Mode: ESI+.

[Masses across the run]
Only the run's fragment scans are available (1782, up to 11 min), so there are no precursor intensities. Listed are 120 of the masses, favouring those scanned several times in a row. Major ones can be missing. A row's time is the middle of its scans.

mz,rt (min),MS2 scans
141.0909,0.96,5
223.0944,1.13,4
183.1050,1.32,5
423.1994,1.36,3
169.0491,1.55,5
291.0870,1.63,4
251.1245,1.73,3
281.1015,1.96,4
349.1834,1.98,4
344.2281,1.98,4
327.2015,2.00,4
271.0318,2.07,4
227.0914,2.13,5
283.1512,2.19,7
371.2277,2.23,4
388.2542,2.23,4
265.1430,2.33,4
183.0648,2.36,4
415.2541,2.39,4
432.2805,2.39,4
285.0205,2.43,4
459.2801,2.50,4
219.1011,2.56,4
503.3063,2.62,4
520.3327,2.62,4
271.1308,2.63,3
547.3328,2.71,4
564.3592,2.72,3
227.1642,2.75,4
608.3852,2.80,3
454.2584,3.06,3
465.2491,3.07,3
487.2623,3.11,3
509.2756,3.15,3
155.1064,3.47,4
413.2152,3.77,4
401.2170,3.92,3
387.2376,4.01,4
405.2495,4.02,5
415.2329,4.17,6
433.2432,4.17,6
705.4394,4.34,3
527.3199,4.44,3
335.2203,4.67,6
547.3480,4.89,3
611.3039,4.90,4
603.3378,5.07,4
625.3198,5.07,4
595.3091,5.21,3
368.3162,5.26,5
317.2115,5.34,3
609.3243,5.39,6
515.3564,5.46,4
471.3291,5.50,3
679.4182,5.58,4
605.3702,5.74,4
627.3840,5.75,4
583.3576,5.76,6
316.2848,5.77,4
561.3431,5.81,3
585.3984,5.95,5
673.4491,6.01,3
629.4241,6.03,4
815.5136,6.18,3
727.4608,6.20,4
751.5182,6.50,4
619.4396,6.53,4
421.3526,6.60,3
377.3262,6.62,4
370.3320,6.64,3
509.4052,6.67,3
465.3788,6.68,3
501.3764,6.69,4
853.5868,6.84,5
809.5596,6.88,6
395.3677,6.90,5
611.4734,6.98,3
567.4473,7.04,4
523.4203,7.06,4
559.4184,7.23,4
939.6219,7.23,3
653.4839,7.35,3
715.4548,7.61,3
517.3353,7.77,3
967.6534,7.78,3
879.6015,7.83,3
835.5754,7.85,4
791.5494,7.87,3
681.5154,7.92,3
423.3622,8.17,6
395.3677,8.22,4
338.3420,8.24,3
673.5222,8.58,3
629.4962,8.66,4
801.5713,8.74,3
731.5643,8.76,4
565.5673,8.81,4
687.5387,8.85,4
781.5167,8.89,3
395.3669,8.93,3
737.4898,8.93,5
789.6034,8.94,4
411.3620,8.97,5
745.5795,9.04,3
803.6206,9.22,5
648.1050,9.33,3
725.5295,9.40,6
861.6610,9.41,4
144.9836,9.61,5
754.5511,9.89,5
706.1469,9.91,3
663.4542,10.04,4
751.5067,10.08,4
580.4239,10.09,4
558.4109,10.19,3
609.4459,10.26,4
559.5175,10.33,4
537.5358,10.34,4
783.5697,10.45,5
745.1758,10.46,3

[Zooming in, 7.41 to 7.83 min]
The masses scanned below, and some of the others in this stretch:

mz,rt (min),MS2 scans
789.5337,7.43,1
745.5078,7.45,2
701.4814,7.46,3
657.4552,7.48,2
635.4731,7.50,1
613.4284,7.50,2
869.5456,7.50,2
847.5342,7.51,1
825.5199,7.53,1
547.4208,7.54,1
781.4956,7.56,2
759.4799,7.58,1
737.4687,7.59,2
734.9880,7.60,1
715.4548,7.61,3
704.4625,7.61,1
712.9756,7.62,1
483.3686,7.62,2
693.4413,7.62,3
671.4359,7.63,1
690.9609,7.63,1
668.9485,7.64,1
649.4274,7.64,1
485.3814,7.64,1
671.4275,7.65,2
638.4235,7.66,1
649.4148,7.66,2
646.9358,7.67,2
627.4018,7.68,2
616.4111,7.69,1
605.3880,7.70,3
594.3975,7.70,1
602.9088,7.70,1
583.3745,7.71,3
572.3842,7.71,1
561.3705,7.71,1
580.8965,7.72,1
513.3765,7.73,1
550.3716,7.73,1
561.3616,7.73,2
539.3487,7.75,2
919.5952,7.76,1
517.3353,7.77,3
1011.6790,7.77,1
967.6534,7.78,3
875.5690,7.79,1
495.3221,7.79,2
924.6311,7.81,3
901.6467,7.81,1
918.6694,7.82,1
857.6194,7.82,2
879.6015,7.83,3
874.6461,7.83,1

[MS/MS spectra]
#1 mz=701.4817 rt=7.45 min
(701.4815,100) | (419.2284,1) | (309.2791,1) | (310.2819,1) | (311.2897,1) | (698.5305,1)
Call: Likely CCCCCCCCC=CCCCCCCCC(=O)OCCOCCOCCOCCOCCOCCOCCOCCOCCO or a close isomer (C36H70O11, [M+Na]+).

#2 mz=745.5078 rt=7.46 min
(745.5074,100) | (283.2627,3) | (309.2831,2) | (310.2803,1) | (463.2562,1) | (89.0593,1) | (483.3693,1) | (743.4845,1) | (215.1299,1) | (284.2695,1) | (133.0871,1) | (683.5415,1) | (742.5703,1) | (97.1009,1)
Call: Best ion formula, uncertain: C38H74NaO12+. A better scan would help confirm this.

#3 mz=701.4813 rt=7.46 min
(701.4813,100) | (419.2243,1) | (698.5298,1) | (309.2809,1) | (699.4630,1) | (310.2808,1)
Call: Best ion formula, uncertain: C36H70NaO11+.

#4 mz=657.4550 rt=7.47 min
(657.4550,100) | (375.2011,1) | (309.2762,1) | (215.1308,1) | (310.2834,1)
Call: Tentatively CCCCCCCCC=CCCCCCCCC(=O)OCCOCCOCCOCCOCCOCCOCCOCCO or a related isomer (C34H66O10, [M+Na]+). Likely class: Fatty Acyls.
Fragment ions:
- 309.2762: C18H38NaO2+
- 375.2011: C18H31O8+
- 657.4550: precursor

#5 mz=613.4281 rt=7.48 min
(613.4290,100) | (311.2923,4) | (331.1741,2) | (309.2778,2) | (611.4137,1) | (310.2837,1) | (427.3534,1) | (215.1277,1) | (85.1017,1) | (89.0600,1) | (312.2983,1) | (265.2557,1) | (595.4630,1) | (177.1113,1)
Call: Ion C32H62NaO9+, likely [M+Na]+ of C32H62O9; structure open.

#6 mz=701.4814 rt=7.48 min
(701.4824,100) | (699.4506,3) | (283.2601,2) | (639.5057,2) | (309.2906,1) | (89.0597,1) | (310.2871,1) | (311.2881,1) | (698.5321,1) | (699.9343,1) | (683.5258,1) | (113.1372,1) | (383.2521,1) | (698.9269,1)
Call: Best ion formula, uncertain: C36H70NaO11+. A better scan would help confirm this.

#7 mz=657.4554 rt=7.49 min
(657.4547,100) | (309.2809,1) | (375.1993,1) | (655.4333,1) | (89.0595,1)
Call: Best ion formula, uncertain: C34H66NaO10+. A better scan would help confirm this.

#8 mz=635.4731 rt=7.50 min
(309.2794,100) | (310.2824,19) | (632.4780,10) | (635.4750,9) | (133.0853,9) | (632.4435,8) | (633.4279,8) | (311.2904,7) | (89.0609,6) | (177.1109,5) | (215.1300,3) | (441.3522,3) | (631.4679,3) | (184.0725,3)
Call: Elutes with scan 4, and together they fit one molecule, C34H66O10, as [M+Na]+ there and [M+H]+ here. Tentatively CCCCCCCCC=CCCCCCCCC(=O)OCCOCCOCCOCCOCCOCCOCCOCCO or a related isomer (C34H66O10, [M+H]+).
Fragment ions:
- 309.2794: C20H37O2+
- 635.4750: precursor

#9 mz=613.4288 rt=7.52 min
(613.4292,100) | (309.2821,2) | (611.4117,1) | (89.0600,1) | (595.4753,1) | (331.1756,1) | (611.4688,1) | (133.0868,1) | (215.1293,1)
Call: Best ion formula, uncertain: C32H62NaO9+. A better scan would help confirm this.

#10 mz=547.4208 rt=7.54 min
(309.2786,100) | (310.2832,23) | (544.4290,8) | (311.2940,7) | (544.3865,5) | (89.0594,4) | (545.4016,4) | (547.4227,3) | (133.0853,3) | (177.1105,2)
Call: Tentatively CCCCCCCCC=CCCCCCCCC(=O)OCCOCCOCCOCCOCCOCCO or a related isomer (C30H58O8, [M+H]+). Likely class: Fatty Acyls.
Fragment ions:
- 309.2786: C20H37O2+
- 311.2940: C20H39O2+
- 547.4227: precursor

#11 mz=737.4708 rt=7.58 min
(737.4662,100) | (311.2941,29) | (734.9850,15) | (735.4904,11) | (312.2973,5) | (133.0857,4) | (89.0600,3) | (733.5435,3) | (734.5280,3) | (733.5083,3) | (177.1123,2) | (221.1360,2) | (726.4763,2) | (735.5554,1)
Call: By mass alone: 133.0857 C6H13O3+, 89.0600 C4H9O2+.

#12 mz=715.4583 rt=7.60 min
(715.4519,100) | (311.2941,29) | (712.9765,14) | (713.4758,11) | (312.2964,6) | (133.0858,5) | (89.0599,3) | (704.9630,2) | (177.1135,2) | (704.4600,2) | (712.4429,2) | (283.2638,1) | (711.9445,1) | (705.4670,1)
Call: By mass alone: 133.0858 C6H13O3+, 89.0599 C4H9O2+. Often a marker: 133.0858 (polyethylene glycol unit); isomers are possible.

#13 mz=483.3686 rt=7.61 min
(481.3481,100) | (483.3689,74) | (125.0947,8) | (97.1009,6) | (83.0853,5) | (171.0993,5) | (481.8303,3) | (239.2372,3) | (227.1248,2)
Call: Best ion formula, uncertain: C28H51O6+. A better scan would help confirm this.

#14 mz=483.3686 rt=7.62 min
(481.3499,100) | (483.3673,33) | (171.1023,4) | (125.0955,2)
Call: Best ion formula, uncertain: C28H51O6+. A better scan would help confirm this.

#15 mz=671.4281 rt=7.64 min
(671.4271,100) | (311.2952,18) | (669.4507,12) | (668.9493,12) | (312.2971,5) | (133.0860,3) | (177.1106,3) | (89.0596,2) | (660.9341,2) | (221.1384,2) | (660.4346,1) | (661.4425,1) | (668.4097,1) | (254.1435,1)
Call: By mass alone: 133.0860 C6H13O3+, 89.0596 C4H9O2+. Often a marker: 133.0860 (polyethylene glycol unit); isomers are possible.

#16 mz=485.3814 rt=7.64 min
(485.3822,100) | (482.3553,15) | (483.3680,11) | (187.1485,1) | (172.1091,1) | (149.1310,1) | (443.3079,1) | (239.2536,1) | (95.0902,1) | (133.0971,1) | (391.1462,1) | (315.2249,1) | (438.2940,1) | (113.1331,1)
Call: Best ion formula, uncertain: C26H54NaO6+. A better scan would help confirm this.

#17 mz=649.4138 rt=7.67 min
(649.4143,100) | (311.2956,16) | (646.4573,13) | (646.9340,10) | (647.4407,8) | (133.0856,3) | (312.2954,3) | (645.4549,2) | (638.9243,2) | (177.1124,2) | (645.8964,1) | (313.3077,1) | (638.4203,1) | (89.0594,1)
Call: By mass alone: 133.0856 C6H13O3+, 89.0594 C4H9O2+. Often a marker: 133.0856 (polyethylene glycol unit); isomers are possible.

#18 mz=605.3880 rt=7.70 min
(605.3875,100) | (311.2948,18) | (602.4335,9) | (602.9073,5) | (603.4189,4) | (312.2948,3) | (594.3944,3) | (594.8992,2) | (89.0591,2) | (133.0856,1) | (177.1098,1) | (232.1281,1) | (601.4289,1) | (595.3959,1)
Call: By mass alone: 133.0856 C6H13O3+, 89.0591 C4H9O2+.

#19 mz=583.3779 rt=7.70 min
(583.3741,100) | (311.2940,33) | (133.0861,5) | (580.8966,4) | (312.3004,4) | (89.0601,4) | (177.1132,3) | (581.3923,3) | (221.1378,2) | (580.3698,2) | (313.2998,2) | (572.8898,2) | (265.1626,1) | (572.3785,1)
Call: By mass alone: 133.0861 C6H13O3+, 89.0601 C4H9O2+.

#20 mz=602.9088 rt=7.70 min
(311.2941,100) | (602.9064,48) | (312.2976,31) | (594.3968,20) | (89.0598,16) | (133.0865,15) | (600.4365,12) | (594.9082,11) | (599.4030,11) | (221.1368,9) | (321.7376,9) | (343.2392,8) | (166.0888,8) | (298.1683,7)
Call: By mass alone: 133.0865 C6H13O3+, 89.0598 C4H9O2+. Often a marker: 133.0865 (polyethylene glycol unit), 89.0598 (polyethylene glycol unit); isomers are possible.

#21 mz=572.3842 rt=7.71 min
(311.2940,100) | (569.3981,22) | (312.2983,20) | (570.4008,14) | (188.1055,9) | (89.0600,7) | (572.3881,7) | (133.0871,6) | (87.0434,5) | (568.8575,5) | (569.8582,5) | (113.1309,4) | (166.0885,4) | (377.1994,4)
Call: By mass alone: 89.0600 C4H9O2+, 87.0434 C4H7O2+.

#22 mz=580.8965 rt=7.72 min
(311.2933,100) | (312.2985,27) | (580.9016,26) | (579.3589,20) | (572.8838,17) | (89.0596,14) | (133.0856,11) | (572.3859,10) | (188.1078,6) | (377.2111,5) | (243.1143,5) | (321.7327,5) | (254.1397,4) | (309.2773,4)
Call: By mass alone: 133.0856 C6H13O3+, 89.0596 C4H9O2+.

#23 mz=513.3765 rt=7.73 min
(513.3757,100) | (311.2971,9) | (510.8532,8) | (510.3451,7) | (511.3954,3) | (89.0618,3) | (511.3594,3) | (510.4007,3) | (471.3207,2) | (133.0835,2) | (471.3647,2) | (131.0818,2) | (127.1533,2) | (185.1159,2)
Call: Mass differences fit C2H2O to 471.3647. By mass alone: 131.0818 C5H11N2O2+.

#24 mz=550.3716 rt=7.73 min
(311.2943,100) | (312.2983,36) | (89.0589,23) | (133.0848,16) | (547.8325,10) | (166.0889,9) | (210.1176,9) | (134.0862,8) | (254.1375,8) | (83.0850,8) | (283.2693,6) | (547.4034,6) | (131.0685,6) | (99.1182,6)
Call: By mass alone: 89.0589 C4H9O2+, 83.0850 C6H11+. Often a marker: 89.0589 (polyethylene glycol unit); isomers are possible.

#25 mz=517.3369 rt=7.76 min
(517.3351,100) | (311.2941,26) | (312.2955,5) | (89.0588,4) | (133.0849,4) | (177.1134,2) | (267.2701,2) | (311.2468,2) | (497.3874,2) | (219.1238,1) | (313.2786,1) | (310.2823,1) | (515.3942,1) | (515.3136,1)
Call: Best ion formula, uncertain: C27H49O9+. A better scan would help confirm this.
Fragment ions:
- 89.0588: C4H9O2+
- 133.0849: C6H13O3+
- 311.2941: C20H39O2+
- 517.3351: precursor

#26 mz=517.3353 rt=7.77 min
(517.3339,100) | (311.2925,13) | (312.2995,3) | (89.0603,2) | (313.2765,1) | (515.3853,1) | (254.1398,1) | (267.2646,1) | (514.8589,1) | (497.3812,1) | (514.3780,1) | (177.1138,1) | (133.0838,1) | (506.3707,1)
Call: Best ion formula, uncertain: C27H49O9+. A better scan would help confirm this.

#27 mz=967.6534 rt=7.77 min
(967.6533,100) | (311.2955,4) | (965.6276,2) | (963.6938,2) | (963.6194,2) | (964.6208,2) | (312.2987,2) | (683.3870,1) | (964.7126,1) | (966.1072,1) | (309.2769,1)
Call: Best ion formula, uncertain: C48H96NaO17+. This ion alone may not settle the call.

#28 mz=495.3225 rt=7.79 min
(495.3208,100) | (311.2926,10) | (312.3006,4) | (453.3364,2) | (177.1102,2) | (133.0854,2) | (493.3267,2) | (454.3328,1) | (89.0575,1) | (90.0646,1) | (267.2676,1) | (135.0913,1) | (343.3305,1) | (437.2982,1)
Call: By mass alone: 135.0913 C8H11N2+.

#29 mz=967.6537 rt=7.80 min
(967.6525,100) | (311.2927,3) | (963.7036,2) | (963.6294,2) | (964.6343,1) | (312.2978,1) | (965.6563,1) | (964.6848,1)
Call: Best ion formula, uncertain: C48H96NaO17+. This ion alone may not settle the call.

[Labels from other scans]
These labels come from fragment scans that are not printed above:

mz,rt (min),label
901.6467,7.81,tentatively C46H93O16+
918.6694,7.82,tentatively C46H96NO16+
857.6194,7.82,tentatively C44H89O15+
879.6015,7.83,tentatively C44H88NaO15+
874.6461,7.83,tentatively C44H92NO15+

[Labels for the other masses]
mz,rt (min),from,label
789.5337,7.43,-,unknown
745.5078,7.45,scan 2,tentatively C38H74NaO12+
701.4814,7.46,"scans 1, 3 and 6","likely CCCCCCCCC=CCCCCCCCC(=O)OCCOCCOCCOCCOCCOCCOCCOCCOCCO or an isomer, C36H70O11 [M+Na]+, usually a lab contaminant"
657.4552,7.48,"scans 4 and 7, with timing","probably [M+Na]+ of the molecule that gives 635.4731 (C34H66O10), usually a lab contaminant"
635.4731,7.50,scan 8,"tentatively CCCCCCCCC=CCCCCCCCC(=O)OCCOCCOCCOCCOCCOCCOCCOCCO or an isomer, C34H66O10 [M+H]+, usually a lab contaminant"
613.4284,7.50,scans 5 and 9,probably C32H62O9 [M+Na]+
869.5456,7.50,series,"probably an ethoxylated polymer, in a series 44.026 Da apart in neutral mass"
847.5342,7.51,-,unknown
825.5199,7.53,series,"probably an ethoxylated polymer, in a series 44.026 Da apart in neutral mass"
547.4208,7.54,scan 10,"tentatively CCCCCCCCC=CCCCCCCCC(=O)OCCOCCOCCOCCOCCOCCO or an isomer, C30H58O8 [M+H]+, usually a lab contaminant"
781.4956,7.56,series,"probably an ethoxylated polymer, in a series 44.026 Da apart in neutral mass"
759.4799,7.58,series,"probably an ethoxylated polymer, in a series 44.026 Da apart in neutral mass"
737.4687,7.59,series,"probably an ethoxylated polymer, in a series 44.026 Da apart in neutral mass"
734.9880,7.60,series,"probably an ethoxylated polymer, in a series 44.026 Da apart in neutral mass"
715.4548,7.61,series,"probably an ethoxylated polymer, in a series 44.026 Da apart in neutral mass"
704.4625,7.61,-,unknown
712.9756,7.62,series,"probably an ethoxylated polymer, in a series 44.026 Da apart in neutral mass"
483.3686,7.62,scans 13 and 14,tentatively C28H51O6+
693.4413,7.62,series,"probably an ethoxylated polymer, in a series 44.026 Da apart in neutral mass"
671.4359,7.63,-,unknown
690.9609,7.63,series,"probably an ethoxylated polymer, in a series 44.026 Da apart in neutral mass"
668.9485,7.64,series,"probably an ethoxylated polymer, in a series 44.026 Da apart in neutral mass"
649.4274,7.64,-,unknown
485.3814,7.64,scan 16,tentatively C26H54NaO6+
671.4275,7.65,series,"probably an ethoxylated polymer, in a series 44.026 Da apart in neutral mass"
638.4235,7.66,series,"probably an ethoxylated polymer, in a series 44.026 Da apart in neutral mass"
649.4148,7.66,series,"probably an ethoxylated polymer, in a series 44.026 Da apart in neutral mass"
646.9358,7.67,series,"probably an ethoxylated polymer, in a series 44.026 Da apart in neutral mass"
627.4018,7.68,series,"probably an ethoxylated polymer, in a series 44.026 Da apart in neutral mass"
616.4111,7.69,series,"probably an ethoxylated polymer, in a series 44.026 Da apart in neutral mass"
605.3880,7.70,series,"probably an ethoxylated polymer, in a series 44.026 Da apart in neutral mass"
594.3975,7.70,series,"probably an ethoxylated polymer, in a series 44.026 Da apart in neutral mass"
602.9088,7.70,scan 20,unknown
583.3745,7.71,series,"probably an ethoxylated polymer, in a series 44.026 Da apart in neutral mass"
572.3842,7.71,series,"probably an ethoxylated polymer, in a series 44.026 Da apart in neutral mass"
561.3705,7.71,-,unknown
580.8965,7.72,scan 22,unknown
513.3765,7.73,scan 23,unknown
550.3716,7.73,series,"probably an ethoxylated polymer, in a series 44.026 Da apart in neutral mass"
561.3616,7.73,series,"probably an ethoxylated polymer, in a series 44.026 Da apart in neutral mass"
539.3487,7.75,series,"probably an ethoxylated polymer, in a series 44.026 Da apart in neutral mass"
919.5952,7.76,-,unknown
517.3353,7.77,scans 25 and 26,"tentatively C27H49O9+, in a PEG-type series, so probably a contaminant"
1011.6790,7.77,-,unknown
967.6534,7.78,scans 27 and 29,tentatively C48H96NaO17+
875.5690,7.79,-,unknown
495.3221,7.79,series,"probably an ethoxylated polymer, in a series 44.026 Da apart in neutral mass"
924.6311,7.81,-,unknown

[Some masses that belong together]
- At 7.50 min, 2 masses probably come from one molecule, tentatively CCCCCCCCC=CCCCCCCCC(=O)OCCOCCOCCOCCOCCOCCOCCOCCO or an isomer (C34H66O10), usually a lab contaminant: 635.4731 [M+H]+ and 657.4552 [M+Na]+.